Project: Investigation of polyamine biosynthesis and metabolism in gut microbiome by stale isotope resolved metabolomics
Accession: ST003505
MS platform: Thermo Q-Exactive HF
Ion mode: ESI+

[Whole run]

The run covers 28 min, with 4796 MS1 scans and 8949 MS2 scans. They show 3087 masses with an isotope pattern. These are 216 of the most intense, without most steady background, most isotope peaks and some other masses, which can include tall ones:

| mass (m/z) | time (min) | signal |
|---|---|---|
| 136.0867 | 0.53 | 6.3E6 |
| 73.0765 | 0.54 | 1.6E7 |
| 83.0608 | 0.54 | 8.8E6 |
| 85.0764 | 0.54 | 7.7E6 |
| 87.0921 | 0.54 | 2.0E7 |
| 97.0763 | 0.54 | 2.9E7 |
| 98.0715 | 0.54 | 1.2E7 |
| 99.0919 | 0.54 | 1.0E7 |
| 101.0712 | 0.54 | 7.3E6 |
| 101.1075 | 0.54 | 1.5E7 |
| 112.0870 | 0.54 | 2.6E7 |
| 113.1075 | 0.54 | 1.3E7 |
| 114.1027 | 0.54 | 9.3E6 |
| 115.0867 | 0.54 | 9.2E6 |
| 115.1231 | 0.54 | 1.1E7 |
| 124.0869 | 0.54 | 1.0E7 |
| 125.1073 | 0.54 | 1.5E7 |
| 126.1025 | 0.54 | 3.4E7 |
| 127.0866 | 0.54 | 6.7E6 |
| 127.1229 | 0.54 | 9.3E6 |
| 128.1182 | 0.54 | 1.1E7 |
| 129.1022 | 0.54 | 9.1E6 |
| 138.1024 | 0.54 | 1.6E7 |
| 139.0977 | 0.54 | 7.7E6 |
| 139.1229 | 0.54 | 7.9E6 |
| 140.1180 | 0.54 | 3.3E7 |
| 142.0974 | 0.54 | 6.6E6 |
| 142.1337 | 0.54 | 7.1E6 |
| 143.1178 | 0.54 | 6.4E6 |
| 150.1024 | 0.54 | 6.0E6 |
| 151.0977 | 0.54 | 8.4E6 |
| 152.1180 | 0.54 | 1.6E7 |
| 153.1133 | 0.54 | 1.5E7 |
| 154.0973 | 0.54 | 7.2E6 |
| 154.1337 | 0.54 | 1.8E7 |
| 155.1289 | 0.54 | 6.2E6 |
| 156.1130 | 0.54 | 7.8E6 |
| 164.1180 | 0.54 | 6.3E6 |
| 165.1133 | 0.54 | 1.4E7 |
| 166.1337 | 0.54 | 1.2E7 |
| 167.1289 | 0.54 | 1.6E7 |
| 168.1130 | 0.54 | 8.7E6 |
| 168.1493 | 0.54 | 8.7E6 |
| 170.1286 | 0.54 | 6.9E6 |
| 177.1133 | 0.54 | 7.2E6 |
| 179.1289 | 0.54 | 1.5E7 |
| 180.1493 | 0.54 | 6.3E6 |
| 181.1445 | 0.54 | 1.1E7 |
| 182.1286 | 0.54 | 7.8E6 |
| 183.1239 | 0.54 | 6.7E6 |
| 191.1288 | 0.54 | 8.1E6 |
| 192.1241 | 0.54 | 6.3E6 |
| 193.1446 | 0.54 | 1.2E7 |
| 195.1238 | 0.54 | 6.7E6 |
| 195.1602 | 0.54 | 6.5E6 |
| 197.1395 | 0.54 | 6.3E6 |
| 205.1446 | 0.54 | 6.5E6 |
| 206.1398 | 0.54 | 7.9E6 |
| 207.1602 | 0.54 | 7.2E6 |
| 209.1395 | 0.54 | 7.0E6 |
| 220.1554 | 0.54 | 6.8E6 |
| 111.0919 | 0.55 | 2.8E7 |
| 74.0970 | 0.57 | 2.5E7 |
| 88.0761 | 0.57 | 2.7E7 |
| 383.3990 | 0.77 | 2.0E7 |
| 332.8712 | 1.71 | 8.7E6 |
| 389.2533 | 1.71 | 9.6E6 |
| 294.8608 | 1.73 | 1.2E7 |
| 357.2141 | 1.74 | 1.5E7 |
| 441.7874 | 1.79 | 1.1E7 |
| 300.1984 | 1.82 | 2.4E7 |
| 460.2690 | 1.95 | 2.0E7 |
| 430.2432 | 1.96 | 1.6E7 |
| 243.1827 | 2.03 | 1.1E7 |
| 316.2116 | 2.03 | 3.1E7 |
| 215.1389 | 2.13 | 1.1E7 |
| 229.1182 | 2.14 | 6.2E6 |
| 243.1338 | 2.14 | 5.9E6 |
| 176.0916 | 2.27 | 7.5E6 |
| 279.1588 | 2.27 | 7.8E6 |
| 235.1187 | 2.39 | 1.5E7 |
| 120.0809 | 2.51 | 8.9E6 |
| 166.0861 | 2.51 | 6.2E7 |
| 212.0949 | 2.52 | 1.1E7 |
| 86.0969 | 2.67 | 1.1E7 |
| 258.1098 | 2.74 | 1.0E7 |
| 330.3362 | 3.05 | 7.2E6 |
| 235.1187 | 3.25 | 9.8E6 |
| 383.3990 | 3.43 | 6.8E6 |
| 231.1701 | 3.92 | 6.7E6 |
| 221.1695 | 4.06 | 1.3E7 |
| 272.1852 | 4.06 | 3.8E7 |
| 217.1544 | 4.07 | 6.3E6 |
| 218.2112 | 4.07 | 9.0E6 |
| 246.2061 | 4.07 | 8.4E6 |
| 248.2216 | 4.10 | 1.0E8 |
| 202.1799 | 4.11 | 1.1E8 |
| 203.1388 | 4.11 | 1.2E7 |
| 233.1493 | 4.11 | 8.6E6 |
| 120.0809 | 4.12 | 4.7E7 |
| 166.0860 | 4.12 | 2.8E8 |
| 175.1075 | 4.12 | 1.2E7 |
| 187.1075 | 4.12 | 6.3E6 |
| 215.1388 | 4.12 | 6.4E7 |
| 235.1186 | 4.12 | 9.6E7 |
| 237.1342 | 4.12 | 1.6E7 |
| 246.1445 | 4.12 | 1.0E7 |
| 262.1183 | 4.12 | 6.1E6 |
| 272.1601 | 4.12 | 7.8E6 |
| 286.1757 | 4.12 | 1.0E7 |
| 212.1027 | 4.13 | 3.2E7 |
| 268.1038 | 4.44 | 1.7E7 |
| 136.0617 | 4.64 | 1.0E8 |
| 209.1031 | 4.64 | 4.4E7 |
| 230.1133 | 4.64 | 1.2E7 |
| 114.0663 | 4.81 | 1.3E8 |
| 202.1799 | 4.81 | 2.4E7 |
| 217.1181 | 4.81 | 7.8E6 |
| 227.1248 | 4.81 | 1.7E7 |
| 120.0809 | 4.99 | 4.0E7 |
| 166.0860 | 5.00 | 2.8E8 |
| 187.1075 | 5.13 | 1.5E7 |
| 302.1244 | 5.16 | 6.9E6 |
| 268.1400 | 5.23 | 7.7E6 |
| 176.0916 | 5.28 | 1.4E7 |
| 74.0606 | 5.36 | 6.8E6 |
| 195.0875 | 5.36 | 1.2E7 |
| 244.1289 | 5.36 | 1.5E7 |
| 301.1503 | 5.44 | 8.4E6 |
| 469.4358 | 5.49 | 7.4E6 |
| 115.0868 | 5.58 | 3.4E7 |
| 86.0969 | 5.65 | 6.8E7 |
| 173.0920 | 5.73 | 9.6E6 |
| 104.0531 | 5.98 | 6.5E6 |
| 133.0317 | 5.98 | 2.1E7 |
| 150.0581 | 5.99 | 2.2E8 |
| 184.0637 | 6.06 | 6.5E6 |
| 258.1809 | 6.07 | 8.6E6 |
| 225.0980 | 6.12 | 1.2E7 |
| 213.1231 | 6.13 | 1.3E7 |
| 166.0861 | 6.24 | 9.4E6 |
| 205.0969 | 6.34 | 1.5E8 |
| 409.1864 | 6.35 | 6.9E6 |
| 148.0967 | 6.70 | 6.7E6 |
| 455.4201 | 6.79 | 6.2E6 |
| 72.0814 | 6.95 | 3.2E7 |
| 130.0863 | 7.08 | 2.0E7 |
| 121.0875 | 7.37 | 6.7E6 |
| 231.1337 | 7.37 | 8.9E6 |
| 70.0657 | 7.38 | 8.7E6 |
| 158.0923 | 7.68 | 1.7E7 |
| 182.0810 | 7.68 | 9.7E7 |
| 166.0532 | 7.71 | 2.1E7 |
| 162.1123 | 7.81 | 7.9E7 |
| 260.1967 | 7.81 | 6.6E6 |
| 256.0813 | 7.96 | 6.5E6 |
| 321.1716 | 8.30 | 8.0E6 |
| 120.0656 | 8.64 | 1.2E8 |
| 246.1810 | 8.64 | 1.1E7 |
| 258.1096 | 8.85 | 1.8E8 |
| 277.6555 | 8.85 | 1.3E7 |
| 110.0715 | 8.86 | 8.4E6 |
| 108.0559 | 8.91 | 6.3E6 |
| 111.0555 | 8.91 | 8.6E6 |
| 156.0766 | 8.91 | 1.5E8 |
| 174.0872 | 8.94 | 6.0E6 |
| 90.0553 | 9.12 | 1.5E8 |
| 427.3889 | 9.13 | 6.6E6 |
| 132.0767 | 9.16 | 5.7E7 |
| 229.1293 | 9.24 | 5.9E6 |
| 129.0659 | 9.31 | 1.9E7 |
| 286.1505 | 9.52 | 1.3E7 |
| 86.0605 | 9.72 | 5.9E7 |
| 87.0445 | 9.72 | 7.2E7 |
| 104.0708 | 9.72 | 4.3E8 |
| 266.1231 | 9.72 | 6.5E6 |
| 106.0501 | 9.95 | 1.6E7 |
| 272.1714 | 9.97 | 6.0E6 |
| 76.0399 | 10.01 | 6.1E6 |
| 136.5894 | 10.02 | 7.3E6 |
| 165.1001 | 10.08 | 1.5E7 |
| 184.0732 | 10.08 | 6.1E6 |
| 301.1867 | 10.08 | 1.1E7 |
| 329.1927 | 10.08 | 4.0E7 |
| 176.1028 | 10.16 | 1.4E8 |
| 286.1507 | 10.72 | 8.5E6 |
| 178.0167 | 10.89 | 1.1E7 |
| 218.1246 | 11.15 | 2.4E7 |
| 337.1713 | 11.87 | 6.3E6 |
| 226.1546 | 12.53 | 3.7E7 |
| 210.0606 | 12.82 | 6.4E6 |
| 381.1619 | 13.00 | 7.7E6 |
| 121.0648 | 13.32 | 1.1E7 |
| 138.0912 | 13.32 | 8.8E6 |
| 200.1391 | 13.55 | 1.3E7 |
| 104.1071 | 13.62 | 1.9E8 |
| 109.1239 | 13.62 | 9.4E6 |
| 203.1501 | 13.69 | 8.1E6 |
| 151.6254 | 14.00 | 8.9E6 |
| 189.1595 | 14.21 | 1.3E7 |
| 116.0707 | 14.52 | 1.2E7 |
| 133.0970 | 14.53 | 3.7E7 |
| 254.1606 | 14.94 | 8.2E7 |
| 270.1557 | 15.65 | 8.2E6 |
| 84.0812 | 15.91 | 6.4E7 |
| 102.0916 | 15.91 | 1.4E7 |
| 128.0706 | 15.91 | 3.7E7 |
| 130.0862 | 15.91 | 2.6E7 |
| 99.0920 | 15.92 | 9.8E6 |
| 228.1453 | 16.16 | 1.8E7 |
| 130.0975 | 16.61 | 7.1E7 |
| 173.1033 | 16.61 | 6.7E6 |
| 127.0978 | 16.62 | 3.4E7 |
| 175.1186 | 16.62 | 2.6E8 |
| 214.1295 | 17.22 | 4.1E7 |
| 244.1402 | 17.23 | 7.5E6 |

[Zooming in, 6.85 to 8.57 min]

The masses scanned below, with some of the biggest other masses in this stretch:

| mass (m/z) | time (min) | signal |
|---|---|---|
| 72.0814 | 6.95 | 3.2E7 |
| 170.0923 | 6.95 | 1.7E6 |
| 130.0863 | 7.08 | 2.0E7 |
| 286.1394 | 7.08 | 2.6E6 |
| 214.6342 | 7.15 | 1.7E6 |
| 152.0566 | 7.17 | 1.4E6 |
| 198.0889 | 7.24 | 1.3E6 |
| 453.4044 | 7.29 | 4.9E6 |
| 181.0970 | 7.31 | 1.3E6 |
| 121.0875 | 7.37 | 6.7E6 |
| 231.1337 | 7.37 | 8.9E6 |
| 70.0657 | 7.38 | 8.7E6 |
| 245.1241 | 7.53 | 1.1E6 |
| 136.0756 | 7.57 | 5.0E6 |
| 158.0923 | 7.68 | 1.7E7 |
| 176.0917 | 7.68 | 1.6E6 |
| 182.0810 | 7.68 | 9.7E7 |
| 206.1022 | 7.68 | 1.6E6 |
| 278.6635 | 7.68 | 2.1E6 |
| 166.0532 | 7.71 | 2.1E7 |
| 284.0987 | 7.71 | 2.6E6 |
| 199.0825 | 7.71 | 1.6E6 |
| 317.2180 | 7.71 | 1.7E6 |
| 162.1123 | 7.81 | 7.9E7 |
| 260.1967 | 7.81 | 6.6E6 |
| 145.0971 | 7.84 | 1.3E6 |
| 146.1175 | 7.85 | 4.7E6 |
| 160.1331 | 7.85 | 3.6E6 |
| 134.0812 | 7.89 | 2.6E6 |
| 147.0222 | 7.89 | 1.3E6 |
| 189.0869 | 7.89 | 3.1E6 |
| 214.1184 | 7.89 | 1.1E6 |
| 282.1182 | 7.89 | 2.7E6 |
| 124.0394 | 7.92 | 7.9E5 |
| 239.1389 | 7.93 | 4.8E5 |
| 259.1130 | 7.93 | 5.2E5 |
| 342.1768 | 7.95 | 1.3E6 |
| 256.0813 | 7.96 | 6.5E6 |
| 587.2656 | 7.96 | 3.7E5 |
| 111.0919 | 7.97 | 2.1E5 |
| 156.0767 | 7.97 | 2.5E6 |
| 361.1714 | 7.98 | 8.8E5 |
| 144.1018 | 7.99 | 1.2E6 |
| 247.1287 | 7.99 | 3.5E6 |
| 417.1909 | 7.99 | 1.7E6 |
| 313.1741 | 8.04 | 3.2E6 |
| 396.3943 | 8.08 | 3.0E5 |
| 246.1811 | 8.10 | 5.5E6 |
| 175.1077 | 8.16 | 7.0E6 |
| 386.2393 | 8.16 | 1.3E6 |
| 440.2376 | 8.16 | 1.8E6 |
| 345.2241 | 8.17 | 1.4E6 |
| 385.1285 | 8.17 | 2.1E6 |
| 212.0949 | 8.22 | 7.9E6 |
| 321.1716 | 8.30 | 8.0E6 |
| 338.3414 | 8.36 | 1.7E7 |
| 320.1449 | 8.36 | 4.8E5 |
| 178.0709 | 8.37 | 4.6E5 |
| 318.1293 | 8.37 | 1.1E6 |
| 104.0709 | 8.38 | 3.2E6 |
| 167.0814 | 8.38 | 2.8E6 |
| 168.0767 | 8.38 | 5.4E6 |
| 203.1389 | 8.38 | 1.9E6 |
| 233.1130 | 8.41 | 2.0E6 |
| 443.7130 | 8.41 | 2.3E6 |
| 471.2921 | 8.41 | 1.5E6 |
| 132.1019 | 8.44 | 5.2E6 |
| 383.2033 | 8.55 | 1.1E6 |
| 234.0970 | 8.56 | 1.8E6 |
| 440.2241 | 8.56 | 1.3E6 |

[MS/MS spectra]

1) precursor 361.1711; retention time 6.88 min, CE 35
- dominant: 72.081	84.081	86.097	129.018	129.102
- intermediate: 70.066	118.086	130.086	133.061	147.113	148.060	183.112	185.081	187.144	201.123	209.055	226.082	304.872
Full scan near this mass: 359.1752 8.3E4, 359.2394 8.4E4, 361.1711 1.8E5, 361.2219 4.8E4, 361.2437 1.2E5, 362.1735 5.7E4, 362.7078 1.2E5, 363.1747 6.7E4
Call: Ion C14H25N4O7+, likely [M+H]+ of C14H24N4O7; structure open.
Assigned peaks: 70.066 C4H8N+ | 72.081 C4H10N+ | 84.081 C5H10N+ | 86.097 C5H12N+ | 118.086 C5H12NO2+ | 129.018 C5H5O4+ | 129.102 C6H13N2O+ | 130.086 C6H12NO2+ | 133.061 C4H9N2O3+ | 147.113 C6H15N2O2+ | 148.060 C5H10NO4+ | 183.112 C9H15N2O2+ | 185.081 C9H13O4+ | 187.144 C9H19N2O2+ | 201.123 C9H17N2O3+ | 226.082 C9H12N3O4+

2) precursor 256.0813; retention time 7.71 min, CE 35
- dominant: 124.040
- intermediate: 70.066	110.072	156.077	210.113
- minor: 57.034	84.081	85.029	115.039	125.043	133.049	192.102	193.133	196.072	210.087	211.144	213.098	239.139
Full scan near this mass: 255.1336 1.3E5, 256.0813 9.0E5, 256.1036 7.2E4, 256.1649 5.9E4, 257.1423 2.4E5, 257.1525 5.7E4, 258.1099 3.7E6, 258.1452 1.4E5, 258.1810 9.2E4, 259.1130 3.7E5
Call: The ion is C11H14NO6+.
Assigned peaks: 70.066 C4H8N+ | 85.029 C4H5O2+ | 124.040 C6H6NO2+ | 133.049 C5H9O4+

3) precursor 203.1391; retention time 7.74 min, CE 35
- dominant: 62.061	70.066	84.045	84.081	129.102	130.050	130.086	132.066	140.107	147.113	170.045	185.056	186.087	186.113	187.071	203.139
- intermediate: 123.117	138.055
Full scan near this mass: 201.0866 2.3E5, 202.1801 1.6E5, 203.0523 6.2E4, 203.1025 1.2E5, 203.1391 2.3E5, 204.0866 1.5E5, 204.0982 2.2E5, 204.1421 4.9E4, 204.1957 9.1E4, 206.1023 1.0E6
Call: Tentative composition C9H19N2O3+. Class: Carboxylic acids and derivatives.
Assigned peaks: 62.061 C2H8NO+ | 70.066 C4H8N+ | 84.045 C4H6NO+ | 84.081 C5H10N+ | 129.102 C6H13N2O+ (C3H6O2 lost) | 130.050 C5H8NO3+ (C4H11N lost) | 130.086 C6H12NO2+ (C3H7NO lost) | 132.066 C5H10NO3+ (C4H9N lost) | 140.107 C8H14NO+ (CH5NO2 lost) | 147.113 C6H15N2O2+ (C3H4O lost) | 186.113 C9H16NO3+ (NH3 lost) | 203.139 C9H19N2O3+ (precursor)

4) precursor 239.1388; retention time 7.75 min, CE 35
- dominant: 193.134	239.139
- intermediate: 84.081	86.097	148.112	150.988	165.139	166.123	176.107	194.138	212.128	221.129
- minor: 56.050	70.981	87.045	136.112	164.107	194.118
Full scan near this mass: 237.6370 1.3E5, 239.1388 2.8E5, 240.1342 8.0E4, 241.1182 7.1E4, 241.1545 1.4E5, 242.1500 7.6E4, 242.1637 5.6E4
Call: The ion is C12H19N2O3+. Class: Carboxylic acids and derivatives.
Assigned peaks: 56.050 C3H6N+ | 84.081 C5H10N+ | 86.097 C5H12N+ | 148.112 C10H14N+ (C2H5NO3 lost) | 164.107 C10H14NO+ (C2H5NO2 lost) | 165.139 C10H17N2+ (C2H2O3 lost) | 166.123 C10H16NO+ (C2H3NO2 lost) | 176.107 C11H14NO+ (CH5NO2 lost) | 193.134 C11H17N2O+ (CH2O2 lost) | 194.118 C11H16NO2+ (CH3NO lost) | 212.128 C11H18NO3+ (HCN lost) | 221.129 C12H17N2O2+ (H2O lost) | 239.139 C12H19N2O3+ (precursor)
Structure candidates for C12H18N2O3 [M+H]+, most likely first: O=C(O)C1C2CNCC(C2)C2CCCC(=O)N21 0.04 | 2-amino-6-(2-formyl-5-methylpyrrol-1-yl)hexanoic acid, Cc1ccc(C=O)n1CCCCC(N)C(=O)O (in silico) 0.04 | O=C(O)C1CC2(CN1)CC1(CCCC1)NC2=O 0.03 | not listed 0.89

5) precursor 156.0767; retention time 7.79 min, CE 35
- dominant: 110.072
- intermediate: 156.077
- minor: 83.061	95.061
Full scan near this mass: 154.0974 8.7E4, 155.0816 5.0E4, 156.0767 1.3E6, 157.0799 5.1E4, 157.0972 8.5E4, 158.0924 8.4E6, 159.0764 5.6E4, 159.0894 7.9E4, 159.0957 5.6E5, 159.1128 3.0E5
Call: The ion is C6H10N3O2+. Class: Carboxylic acids and derivatives. May be an in-source fragment.
Assigned peaks: 95.061 C5H7N2+ (CH3NO2 lost) | 110.072 C5H8N3+ (CH2O2 lost) | 156.077 C6H10N3O2+ (precursor)

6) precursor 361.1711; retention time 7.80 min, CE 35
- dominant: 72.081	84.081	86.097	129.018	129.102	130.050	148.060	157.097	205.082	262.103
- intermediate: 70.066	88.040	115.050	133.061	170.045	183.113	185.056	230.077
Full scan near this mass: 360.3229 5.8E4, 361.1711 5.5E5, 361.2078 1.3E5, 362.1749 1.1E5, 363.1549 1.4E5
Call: Ion C14H25N4O7+, likely [M+H]+ of C14H24N4O7; structure open. Class: Polypeptides.
Assigned peaks: 70.066 C4H8N+ | 72.081 C4H10N+ | 84.081 C5H10N+ | 86.097 C5H12N+ | 88.040 C3H6NO2+ | 115.050 C4H7N2O2+ | 129.018 C5H5O4+ | 129.102 C6H13N2O+ | 130.050 C5H8NO3+ | 133.061 C4H9N2O3+ | 148.060 C5H10NO4+ | 157.097 C7H13N2O2+ | 170.045 C7H8NO4+ | 183.113 C9H15N2O2+ | 185.056 C7H9N2O4+ | 205.082 C7H13N2O5+ | 230.077 C8H12N3O5+ | 262.103 C9H16N3O6+ (C5H9NO lost)
Structure candidates for C14H24N4O7 [M+H]+, most likely first: CC(C)C(N)C(=O)NCC(=O)NCC(=O)NC(CCC(=O)O)C(=O)O (in silico) 0.15 | not listed 0.85

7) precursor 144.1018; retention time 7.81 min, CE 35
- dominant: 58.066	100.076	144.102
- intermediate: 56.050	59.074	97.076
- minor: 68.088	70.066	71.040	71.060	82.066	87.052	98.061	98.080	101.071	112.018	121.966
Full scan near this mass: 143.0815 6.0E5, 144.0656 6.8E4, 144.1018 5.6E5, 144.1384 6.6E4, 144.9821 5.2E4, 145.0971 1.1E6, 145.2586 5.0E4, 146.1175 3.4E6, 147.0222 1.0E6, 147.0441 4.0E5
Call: The ion is C7H14NO2+.
Assigned peaks: 56.050 C3H6N+ (C4H8O2 lost) | 58.066 C3H8N+ (C4H6O2 lost) | 70.066 C4H8N+ (C3H6O2 lost) | 82.066 C5H8N+ (C2H6O2 lost) | 98.061 C5H8NO+ (C2H6O lost) | 100.076 C5H10NO+ (C2H4O lost) | 144.102 C7H14NO2+ (precursor)
Structure candidates for C7H14NO2 [M]+, most likely first: (2-ethenoxy-2-oxoethyl)-trimethylazanium, C=COC(=O)C[N+](C)(C)C 0.14 | trimethyl-(2-oxooxolan-3-yl)azanium, C[N+](C)(C)C1CCOC1=O 0.10 | CC(=O)C(=O)C[N+](C)(C)C (in silico) 0.10 | not listed 0.66

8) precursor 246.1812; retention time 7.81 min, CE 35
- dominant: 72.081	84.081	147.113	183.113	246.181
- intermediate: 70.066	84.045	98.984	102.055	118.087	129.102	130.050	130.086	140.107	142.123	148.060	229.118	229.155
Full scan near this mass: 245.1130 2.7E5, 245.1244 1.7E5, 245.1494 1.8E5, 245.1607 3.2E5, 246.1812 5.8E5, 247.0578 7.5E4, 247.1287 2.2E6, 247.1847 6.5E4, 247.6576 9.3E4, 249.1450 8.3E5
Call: Ion C11H24N3O3+, likely [M+H]+ of C11H23N3O3; structure open. Class: Carboxylic acids and derivatives.
Assigned peaks: 70.066 C4H8N+ | 72.081 C4H10N+ | 84.045 C4H6NO+ | 84.081 C5H10N+ | 102.055 C4H8NO2+ | 118.087 C5H12NO2+ | 129.102 C6H13N2O+ | 130.050 C5H8NO3+ | 130.086 C6H12NO2+ | 140.107 C8H14NO+ | 142.123 C8H16NO+ | 147.113 C6H15N2O2+ (C5H9NO lost) | 183.113 C9H15N2O2+ | 229.155 C11H21N2O3+ (NH3 lost) | 246.181 C11H24N3O3+ (precursor)

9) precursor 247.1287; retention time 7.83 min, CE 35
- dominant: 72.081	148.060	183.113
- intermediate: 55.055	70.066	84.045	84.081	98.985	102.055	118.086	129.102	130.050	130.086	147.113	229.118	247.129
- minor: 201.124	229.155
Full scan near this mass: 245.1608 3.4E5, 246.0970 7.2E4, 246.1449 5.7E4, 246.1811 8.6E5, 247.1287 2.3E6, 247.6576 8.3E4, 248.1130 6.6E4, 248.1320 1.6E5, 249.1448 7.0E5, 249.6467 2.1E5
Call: Ion C10H19N2O5+, likely [M+H]+ of C10H18N2O5; structure open. Class: Carboxylic acids and derivatives.
Assigned peaks: 55.055 C4H7+ | 70.066 C4H8N+ | 72.081 C4H10N+ | 84.045 C4H6NO+ | 84.081 C5H10N+ | 102.055 C4H8NO2+ | 118.086 C5H12NO2+ | 129.102 C6H13N2O+ | 130.050 C5H8NO3+ | 130.086 C6H12NO2+ | 147.113 C6H15N2O2+ | 148.060 C5H10NO4+ (C5H9NO lost) | 183.113 C9H15N2O2+ (CH2O2 + H2O lost) | 229.118 C10H17N2O4+ (H2O lost) | 247.129 C10H19N2O5+ (precursor)

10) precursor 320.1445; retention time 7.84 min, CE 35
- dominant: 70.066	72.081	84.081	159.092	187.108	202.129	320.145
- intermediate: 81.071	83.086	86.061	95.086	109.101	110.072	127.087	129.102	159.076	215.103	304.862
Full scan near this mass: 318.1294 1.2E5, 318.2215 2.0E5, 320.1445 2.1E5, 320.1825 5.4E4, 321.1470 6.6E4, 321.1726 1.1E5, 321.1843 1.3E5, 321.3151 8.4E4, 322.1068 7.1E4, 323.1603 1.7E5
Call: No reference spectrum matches. Ranked ion formulas (unconfirmed): C12H22N3O7+, score 0.70. Top candidate: [M+H]+ of C12H21N3O7. Assuming C12H22N3O7+: assigned ions: 215.103 C9H15N2O4+, 187.108 C8H15N2O3+, 159.092 C10H11N2+, 159.076 C6H11N2O3+, 129.102 C6H13N2O+, 127.087 C6H11N2O+, 110.072 C5H8N3+, 109.101 C8H13+, 95.086 C7H11+, 86.061 C4H8NO+, 84.081 C5H10N+, 83.086 C6H11+, 81.071 C6H9+, 72.081 C4H10N+, 70.066 C4H8N+.

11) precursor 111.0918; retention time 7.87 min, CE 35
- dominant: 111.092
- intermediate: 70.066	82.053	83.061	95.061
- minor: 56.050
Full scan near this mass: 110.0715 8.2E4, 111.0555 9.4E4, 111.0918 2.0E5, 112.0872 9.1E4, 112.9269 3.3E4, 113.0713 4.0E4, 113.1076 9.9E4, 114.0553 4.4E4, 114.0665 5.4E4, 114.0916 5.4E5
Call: The ion is C6H11N2+.
Assigned peaks: 56.050 C3H6N+ (C3H5N lost) | 70.066 C4H8N+ (C2H3N lost) | 83.061 C4H7N2+ (C2H4 lost) | 95.061 C5H7N2+ (CH4 lost) | 111.092 C6H11N2+ (precursor)

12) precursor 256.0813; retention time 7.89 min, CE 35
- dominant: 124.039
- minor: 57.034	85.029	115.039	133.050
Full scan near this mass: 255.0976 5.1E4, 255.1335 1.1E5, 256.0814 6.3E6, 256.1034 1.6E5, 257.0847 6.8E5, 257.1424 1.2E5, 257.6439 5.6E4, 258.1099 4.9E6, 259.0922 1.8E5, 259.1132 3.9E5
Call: [M]+ of C11H14NO6, probably ribosylnicotinic acid, O=C([O-])c1ccc[n+](C2OC(CO)C(O)C2O)c1. Class: Organooxygen compounds.
Assigned peaks: 124.039 C6H6NO2+
Structure candidates for C11H13NO6 [M]+, most likely first: ribosylnicotinic acid, O=C([O-])c1ccc[n+](C2OC(CO)C(O)C2O)c1 0.83 | not listed 0.17

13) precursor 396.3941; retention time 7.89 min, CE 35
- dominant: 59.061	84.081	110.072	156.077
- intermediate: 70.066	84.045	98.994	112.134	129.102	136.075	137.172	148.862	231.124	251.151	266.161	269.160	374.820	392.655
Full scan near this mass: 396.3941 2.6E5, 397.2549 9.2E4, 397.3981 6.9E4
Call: Tentative composition C24H50N3O+. Another ion of the same compound would help confirm this.
Assigned peaks: 59.061 C2H7N2+ | 70.066 C4H8N+ | 84.045 C4H6NO+ | 84.081 C5H10N+ | 110.072 C5H8N3+ | 129.102 C6H13N2O+ | 136.075 C8H10NO+

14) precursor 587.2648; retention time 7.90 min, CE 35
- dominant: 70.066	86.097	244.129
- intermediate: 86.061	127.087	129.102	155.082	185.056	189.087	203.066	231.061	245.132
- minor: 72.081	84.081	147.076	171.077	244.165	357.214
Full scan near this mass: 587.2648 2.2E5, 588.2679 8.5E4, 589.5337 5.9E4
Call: Tentative composition C24H39N6O11+.
Assigned peaks: 70.066 C4H8N+ | 86.061 C4H8NO+ | 86.097 C5H12N+ | 127.087 C6H11N2O+ | 129.102 C6H13N2O+ | 155.082 C7H11N2O2+ | 185.056 C7H9N2O4+ | 189.087 C7H13N2O4+ | 203.066 C7H11N2O5+ | 231.061 C8H11N2O6+ | 244.129 C10H18N3O4+ | 244.165 C11H22N3O3+

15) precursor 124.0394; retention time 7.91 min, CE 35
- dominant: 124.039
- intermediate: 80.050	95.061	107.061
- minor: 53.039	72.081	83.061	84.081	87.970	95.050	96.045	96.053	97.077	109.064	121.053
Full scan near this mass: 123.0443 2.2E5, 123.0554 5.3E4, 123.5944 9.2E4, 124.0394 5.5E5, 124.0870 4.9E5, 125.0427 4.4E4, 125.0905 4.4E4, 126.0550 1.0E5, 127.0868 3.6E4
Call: Elutes with scan 12, whose fragments include this mass, so it may be a piece formed before the scan. From this scan alone: Tentative composition C6H6NO2+. The call may need more than this one scan. The spectrum may be mixed.

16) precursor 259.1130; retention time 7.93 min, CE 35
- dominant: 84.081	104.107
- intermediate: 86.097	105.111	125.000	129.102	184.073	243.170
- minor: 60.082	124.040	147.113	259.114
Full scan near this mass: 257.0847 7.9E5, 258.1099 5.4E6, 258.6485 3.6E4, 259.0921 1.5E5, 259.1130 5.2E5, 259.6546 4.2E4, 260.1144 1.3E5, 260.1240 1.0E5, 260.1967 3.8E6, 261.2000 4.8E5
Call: The ion is C8H21NO6P+. Class: Glycerophospholipids. What was isolated is the M+1 isotope of that ion.

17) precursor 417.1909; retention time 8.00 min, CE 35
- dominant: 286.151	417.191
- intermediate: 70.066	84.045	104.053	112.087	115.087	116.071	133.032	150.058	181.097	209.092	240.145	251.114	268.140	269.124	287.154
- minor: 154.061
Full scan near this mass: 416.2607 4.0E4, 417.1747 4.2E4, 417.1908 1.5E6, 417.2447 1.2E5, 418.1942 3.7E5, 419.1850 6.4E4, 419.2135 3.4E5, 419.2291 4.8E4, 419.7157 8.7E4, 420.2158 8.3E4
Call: [M+H-H2O]+ of C16H30N6O6S; a weak lead is Glu-Arg-Met, CSCCC(NC(=O)C(CCCN=C(N)N)NC(=O)C(N)CCC(=O)O)C(=O)O or something close to it.
Assigned peaks: 70.066 C4H8N+ | 84.045 C4H6NO+ | 104.053 C4H10NS+ | 112.087 C5H10N3+ | 115.087 C5H11N2O+ | 116.071 C5H10NO2+ | 133.032 C5H9O2S+ | 150.058 C5H12NO2S+ | 154.061 C6H8N3O2+ | 181.097 C9H13N2O2+ | 209.092 C10H13N2O3+ | 240.145 C10H18N5O2+ | 251.114 C11H15N4O3+ | 268.140 C11H18N5O3+ | 269.124 C11H17N4O4+ | 286.151 C11H20N5O4+ | 417.191 C16H29N6O5S+ (precursor)
Structure candidates, most likely first: Glu-Arg-Met, CSCCC(NC(=O)C(CCCN=C(N)N)NC(=O)C(N)CCC(=O)O)C(=O)O as [M+H-H2O]+ 0.28 | CSCCC(NC(=O)C(CCCNC(=N)N)NC(=O)C1CCC(=O)N1)C(=O)O as [M+H]+ (in silico) 0.04 | not listed 0.68

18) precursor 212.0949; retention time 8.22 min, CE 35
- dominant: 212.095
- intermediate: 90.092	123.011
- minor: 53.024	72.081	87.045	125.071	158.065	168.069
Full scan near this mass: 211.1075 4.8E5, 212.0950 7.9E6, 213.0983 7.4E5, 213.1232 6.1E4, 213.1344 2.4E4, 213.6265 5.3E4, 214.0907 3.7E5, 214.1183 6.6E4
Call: The ion is C7H18NO4S+. Class: Organic sulfonic acids and derivatives.
Assigned peaks: 72.081 C4H10N+ | 87.045 C4H7O2+ | 90.092 C4H12NO+ | 123.011 C3H7O3S+ (C4H11NO lost) | 168.069 C5H14NO3S+ (C2H4O lost) | 212.095 C7H18NO4S+ (precursor)

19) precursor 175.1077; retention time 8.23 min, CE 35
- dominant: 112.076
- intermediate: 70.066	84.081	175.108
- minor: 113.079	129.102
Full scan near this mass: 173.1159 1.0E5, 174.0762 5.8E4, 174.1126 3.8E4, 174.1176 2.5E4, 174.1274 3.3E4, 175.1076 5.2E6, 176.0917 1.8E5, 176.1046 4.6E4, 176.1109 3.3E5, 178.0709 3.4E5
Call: Ion C7H15N2O3+, likely [M+H]+ of C7H14N2O3; structure open. Class: Carboxylic acids and derivatives.
Assigned peaks: 70.066 C4H8N+ | 84.081 C5H10N+ (C2H5NO3 lost) | 112.076 C6H10NO+ (CH5NO2 lost) | 175.108 C7H15N2O3+ (precursor)
Structure candidates for C7H14N2O3 [M+H]+, most likely first: N-epsilon-Formyl-L-lysine, NC(CCCCNC=O)C(=O)O 0.12 | not listed 0.88

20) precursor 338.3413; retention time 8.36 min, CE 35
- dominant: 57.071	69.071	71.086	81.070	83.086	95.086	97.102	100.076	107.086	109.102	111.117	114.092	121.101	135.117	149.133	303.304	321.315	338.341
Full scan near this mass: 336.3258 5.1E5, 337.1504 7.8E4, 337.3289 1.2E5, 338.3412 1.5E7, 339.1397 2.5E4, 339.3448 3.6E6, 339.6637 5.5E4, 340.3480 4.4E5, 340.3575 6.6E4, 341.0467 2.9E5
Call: The ion is C22H44NO+. Class: Fatty Acyls.
Assigned peaks: 57.071 C4H9+ | 69.071 C5H9+ | 71.086 C5H11+ | 81.070 C6H9+ | 83.086 C6H11+ | 95.086 C7H11+ | 97.102 C7H13+ | 100.076 C5H10NO+ | 107.086 C8H11+ | 109.102 C8H13+ | 111.117 C8H15+ | 114.092 C6H12NO+ | 121.101 C9H13+ | 135.117 C10H15+ | 149.133 C11H17+ | 303.304 C22H39+ (H2O + NH3 lost) | 321.315 C22H41O+ (NH3 lost) | 338.341 C22H44NO+ (precursor)

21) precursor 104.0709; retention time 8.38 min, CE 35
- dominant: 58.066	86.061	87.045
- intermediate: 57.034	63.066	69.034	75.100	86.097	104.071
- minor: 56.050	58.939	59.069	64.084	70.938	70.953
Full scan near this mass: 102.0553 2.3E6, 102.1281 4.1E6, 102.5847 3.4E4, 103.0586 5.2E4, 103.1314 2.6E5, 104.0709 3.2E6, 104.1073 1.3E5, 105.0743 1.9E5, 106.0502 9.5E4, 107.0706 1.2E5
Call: Ion C4H10NO2+, likely [M+H]+ of C4H9NO2; structure open.
Assigned peaks: 57.034 C3H5O+ (CH5NO lost) | 58.066 C3H8N+ (CH2O2 lost) | 69.034 C4H5O+ (H2O + NH3 lost) | 86.061 C4H8NO+ (H2O lost) | 87.045 C4H7O2+ (NH3 lost) | 104.071 C4H10NO2+ (precursor)
Structure candidates for C4H9NO2 [M+H]+, most likely first: gamma-Aminobutyric acid, NCCCC(=O)O 0.20 | not listed 0.80

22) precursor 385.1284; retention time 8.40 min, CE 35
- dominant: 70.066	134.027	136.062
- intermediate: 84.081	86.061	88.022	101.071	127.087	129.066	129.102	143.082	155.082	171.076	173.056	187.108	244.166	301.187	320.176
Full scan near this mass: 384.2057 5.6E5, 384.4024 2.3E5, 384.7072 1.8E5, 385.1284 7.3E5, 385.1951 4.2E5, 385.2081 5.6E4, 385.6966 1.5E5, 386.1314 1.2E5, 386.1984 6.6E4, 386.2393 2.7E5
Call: [M+H]+ of C14H20N6O5S: S-adenosylhomocysteine, Nc1ncnc2c1ncn2C1OC(CSCCC(N)C(=O)O)C(O)C1O, or an isomer much like it. Class: 5'-deoxyribonucleosides.
Assigned peaks: 70.066 C4H8N+ | 84.081 C5H10N+ | 86.061 C4H8NO+ | 88.022 C3H6NS+ | 101.071 C4H9N2O+ | 127.087 C6H11N2O+ | 129.066 C5H9N2O2+ | 129.102 C6H13N2O+ | 134.027 C4H8NO2S+ | 136.062 C5H6N5+ | 143.082 C6H11N2O2+ | 155.082 C7H11N2O2+ | 171.076 C7H11N2O3+ | 173.056 C6H9N2O4+ | 187.108 C8H15N2O3+
Structure candidates for C14H20N6O5S [M+H]+, most likely first: S-adenosylhomocysteine, Nc1ncnc2c1ncn2C1OC(CSCCC(N)C(=O)O)C(O)C1O 0.28 | not listed 0.72

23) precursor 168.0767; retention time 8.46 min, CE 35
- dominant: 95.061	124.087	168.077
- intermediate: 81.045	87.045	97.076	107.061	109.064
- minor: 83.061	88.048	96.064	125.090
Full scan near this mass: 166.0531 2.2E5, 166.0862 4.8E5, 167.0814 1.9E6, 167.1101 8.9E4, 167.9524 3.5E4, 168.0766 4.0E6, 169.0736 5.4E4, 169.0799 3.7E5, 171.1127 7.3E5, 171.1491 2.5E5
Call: [M+H]+ of C7H9N3O2, probably Spinacine, O=C(O)C1Cc2[nH]cnc2CN1.
Assigned peaks: 81.045 C4H5N2+ (C3H5NO2 lost) | 87.045 C4H7O2+ (C3H3N3 lost) | 95.061 C5H7N2+ (C2H3NO2 lost) | 97.076 C5H9N2+ (C2HNO2 lost) | 107.061 C6H7N2+ (CH3NO2 lost) | 124.087 C6H10N3+ (CO2 lost) | 168.077 C7H10N3O2+ (precursor)
Structure candidates for C7H9N3O2 [M+H]+, most likely first: Spinacine, O=C(O)C1Cc2[nH]cnc2CN1 0.76 | not listed 0.24

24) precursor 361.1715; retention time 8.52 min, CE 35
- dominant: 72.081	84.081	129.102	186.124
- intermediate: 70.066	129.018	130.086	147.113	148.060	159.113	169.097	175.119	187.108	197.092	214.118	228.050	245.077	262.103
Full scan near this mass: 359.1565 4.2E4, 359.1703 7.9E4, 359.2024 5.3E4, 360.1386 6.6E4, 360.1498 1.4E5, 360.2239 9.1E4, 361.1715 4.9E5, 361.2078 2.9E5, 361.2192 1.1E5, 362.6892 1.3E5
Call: [M+H]+ of C14H24N4O7; a weak lead is Val-Asn-Glu, CC(C)C(N)C(=O)NC(CC(N)=O)C(=O)NC(CCC(=O)O)C(=O)O or something close to it.
Assigned peaks: 70.066 C4H8N+ | 72.081 C4H10N+ | 84.081 C5H10N+ | 129.018 C5H5O4+ | 129.102 C6H13N2O+ | 130.086 C6H12NO2+ | 147.113 C6H15N2O2+ | 148.060 C5H10NO4+ | 159.113 C7H15N2O2+ | 169.097 C8H13N2O2+ | 175.119 C6H15N4O2+ | 186.124 C8H16N3O2+ | 187.108 C8H15N2O3+ | 197.092 C9H13N2O3+ | 214.118 C9H16N3O3+ | 228.050 C9H10NO6+ | 245.077 C9H13N2O6+ | 262.103 C9H16N3O6+ (C5H9NO lost)

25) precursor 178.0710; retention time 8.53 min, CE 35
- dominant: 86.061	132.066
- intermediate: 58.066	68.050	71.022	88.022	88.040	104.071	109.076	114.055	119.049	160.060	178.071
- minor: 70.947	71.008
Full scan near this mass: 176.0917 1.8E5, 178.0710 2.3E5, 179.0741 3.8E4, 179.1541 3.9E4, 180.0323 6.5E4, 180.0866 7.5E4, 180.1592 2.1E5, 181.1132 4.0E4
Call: Ion C6H12NO5+, likely [M+H]+ of C6H11NO5; structure open. Class: Carboxylic acids and derivatives.
Assigned peaks: 58.066 C3H8N+ | 68.050 C4H6N+ | 86.061 C4H8NO+ (C2H4O4 lost) | 88.040 C3H6NO2+ (C3H6O3 lost) | 104.071 C4H10NO2+ (C2H2O3 lost) | 114.055 C5H8NO2+ (CH2O2 + H2O lost) | 132.066 C5H10NO3+ (CH2O2 lost) | 160.060 C6H10NO4+ (H2O lost) | 178.071 C6H12NO5+ (precursor)
Structure candidates for C6H11NO5 [M+H]+, most likely first: 2-(carboxymethylamino)-3-hydroxybutanoic acid, CC(O)C(NCC(=O)O)C(=O)O 0.35 | CNC(CC(O)C(=O)O)C(=O)O (in silico) 0.06 | not listed 0.59

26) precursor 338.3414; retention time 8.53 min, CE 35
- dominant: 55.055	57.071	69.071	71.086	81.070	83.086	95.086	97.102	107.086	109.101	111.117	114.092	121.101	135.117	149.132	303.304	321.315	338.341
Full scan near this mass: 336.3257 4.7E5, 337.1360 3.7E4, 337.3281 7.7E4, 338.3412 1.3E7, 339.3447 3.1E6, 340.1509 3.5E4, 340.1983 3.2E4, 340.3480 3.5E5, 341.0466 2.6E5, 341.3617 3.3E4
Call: The ion is C22H44NO+. Class: Fatty Acyls.
Assigned peaks: 55.055 C4H7+ | 57.071 C4H9+ | 69.071 C5H9+ | 71.086 C5H11+ | 81.070 C6H9+ | 83.086 C6H11+ | 95.086 C7H11+ | 97.102 C7H13+ | 107.086 C8H11+ | 109.101 C8H13+ | 111.117 C8H15+ | 114.092 C6H12NO+ | 121.101 C9H13+ | 135.117 C10H15+ | 149.132 C11H17+ | 303.304 C22H39+ (H2O + NH3 lost) | 321.315 C22H41O+ (NH3 lost) | 338.341 C22H44NO+ (precursor)

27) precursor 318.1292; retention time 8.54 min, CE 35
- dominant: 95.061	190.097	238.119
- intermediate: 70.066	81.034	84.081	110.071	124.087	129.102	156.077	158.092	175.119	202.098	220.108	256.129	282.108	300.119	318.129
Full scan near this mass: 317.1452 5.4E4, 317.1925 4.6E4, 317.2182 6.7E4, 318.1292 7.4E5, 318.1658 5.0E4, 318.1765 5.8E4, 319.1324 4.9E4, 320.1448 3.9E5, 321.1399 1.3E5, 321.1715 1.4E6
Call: Ion C12H20N3O7+, likely [M+H]+ of C12H19N3O7; structure open. Class: Carboxylic acids and derivatives.
Assigned peaks: 70.066 C4H8N+ | 81.034 C5H5O+ | 84.081 C5H10N+ | 95.061 C5H7N2+ | 110.071 C5H8N3+ | 124.087 C6H10N3+ | 129.102 C6H13N2O+ | 156.077 C6H10N3O2+ | 158.092 C6H12N3O2+ | 190.097 C10H12N3O+ | 202.098 C11H12N3O+ | 220.108 C11H14N3O2+ | 238.119 C11H16N3O3+ (CH4O4 lost) | 256.129 C11H18N3O4+ (CH2O3 lost) | 300.119 C12H18N3O6+ (H2O lost) | 318.129 C12H20N3O7+ (precursor)
Structure candidates for C12H19N3O7 [M+H]+, most likely first: <small>D</small>-Fructose-<small>L</small>-histidine, O=C(O)C(Cc1cnc[nH]1)NCC(=O)C(O)C(O)C(O)CO 0.20 | N-(1-Deoxy-1-fructosyl)histidine, O=C(O)C(Cc1c[nH]cn1)NCC1(O)OC(CO)C(O)C1O 0.12 | O=C(O)C(Cc1cnc[nH]1)NCC1(O)OCC(O)C(O)C1O 0.05 | not listed 0.63

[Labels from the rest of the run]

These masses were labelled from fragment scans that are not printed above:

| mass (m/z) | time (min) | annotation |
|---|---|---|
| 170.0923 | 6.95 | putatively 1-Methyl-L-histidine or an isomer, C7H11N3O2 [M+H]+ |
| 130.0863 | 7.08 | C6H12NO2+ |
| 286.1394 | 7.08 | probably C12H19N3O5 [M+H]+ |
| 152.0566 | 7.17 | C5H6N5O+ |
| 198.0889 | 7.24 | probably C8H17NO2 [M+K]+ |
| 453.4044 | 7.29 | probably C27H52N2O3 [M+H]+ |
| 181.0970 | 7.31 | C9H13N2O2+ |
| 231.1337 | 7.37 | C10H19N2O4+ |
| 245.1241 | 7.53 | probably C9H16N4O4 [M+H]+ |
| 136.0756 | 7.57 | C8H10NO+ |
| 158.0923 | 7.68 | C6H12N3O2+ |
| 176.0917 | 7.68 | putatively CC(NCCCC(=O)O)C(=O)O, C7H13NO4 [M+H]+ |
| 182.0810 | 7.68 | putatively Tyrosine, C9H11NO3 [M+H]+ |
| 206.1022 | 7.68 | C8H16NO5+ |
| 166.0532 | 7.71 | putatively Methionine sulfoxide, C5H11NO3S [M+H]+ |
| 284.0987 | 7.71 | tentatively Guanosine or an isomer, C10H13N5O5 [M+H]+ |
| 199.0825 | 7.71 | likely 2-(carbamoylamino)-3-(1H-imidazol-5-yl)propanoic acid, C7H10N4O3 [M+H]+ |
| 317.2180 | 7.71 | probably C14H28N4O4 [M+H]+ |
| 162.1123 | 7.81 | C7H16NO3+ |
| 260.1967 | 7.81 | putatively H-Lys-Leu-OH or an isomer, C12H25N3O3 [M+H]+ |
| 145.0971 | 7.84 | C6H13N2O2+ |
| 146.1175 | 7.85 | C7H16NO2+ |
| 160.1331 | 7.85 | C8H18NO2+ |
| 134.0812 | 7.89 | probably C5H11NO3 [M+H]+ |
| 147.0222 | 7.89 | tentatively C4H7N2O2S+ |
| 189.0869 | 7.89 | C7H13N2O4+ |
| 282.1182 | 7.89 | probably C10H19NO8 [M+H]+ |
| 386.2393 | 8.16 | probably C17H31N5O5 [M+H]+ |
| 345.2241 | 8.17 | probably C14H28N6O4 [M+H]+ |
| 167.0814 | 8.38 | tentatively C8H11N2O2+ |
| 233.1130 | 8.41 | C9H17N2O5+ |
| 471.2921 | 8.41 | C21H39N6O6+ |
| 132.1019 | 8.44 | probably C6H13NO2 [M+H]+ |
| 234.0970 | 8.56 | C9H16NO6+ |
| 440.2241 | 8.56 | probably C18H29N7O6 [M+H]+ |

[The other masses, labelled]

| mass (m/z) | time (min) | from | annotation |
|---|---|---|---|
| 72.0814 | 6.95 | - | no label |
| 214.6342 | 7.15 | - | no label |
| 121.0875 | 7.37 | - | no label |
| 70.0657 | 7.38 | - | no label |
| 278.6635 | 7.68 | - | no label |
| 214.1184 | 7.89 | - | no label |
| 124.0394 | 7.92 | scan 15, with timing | C6H6NO2+, probably an in-source fragment of the molecule that gives 256.0813 (likely ribosylnicotinic acid) |
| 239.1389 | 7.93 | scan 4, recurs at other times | C12H19N2O3+ (perhaps background, or a peak's tail) |
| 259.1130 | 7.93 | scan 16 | perhaps an isotope peak of C8H21NO6P+ |
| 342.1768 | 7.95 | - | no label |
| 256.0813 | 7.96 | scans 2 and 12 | likely ribosylnicotinic acid, C11H14NO6 [M]+ |
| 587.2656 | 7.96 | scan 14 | tentatively C24H39N6O11+ |
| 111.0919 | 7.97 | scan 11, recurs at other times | C6H11N2+ (perhaps background, or a peak's tail) |
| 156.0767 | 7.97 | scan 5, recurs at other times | C6H10N3O2+ (perhaps background, or a peak's tail) |
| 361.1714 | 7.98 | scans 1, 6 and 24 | tentatively Val-Asn-Glu or an isomer, C14H24N4O7 [M+H]+ |
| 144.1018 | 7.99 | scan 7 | C7H14NO2+ |
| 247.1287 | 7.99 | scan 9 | probably C10H18N2O5 [M+H]+ |
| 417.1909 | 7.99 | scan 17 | tentatively Glu-Arg-Met or an isomer, C16H30N6O6S [M+H-H2O]+ |
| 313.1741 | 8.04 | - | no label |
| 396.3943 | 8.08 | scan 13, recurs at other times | tentatively C24H50N3O+ (perhaps background, or a peak's tail) |
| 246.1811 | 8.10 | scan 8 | probably C11H23N3O3 [M+H]+ |
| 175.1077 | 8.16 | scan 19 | probably C7H14N2O3 [M+H]+ |
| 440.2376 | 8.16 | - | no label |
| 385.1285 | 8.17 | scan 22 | S-adenosylhomocysteine or an isomer, C14H20N6O5S [M+H]+ |
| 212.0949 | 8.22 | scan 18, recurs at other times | C7H18NO4S+ (perhaps background, or a peak's tail) |
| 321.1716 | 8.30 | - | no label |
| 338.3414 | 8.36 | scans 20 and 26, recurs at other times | C22H44NO+ (perhaps background, or a peak's tail) |
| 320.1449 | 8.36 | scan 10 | no label |
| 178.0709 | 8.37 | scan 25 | probably C6H11NO5 [M+H]+ |
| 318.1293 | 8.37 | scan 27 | probably C12H19N3O7 [M+H]+ |
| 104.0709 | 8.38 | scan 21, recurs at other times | probably C4H9NO2 [M+H]+ (perhaps background, or a peak's tail) |
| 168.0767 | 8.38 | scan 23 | likely Spinacine, C7H9N3O2 [M+H]+ |
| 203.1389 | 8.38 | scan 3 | tentatively C9H19N2O3+ |
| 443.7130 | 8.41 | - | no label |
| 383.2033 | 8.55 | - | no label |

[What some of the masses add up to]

- At 7.96 min, 2 masses probably come from one molecule, likely ribosylnicotinic acid (C11H14NO6): 256.0813 [M]+ and 124.0394 fragment.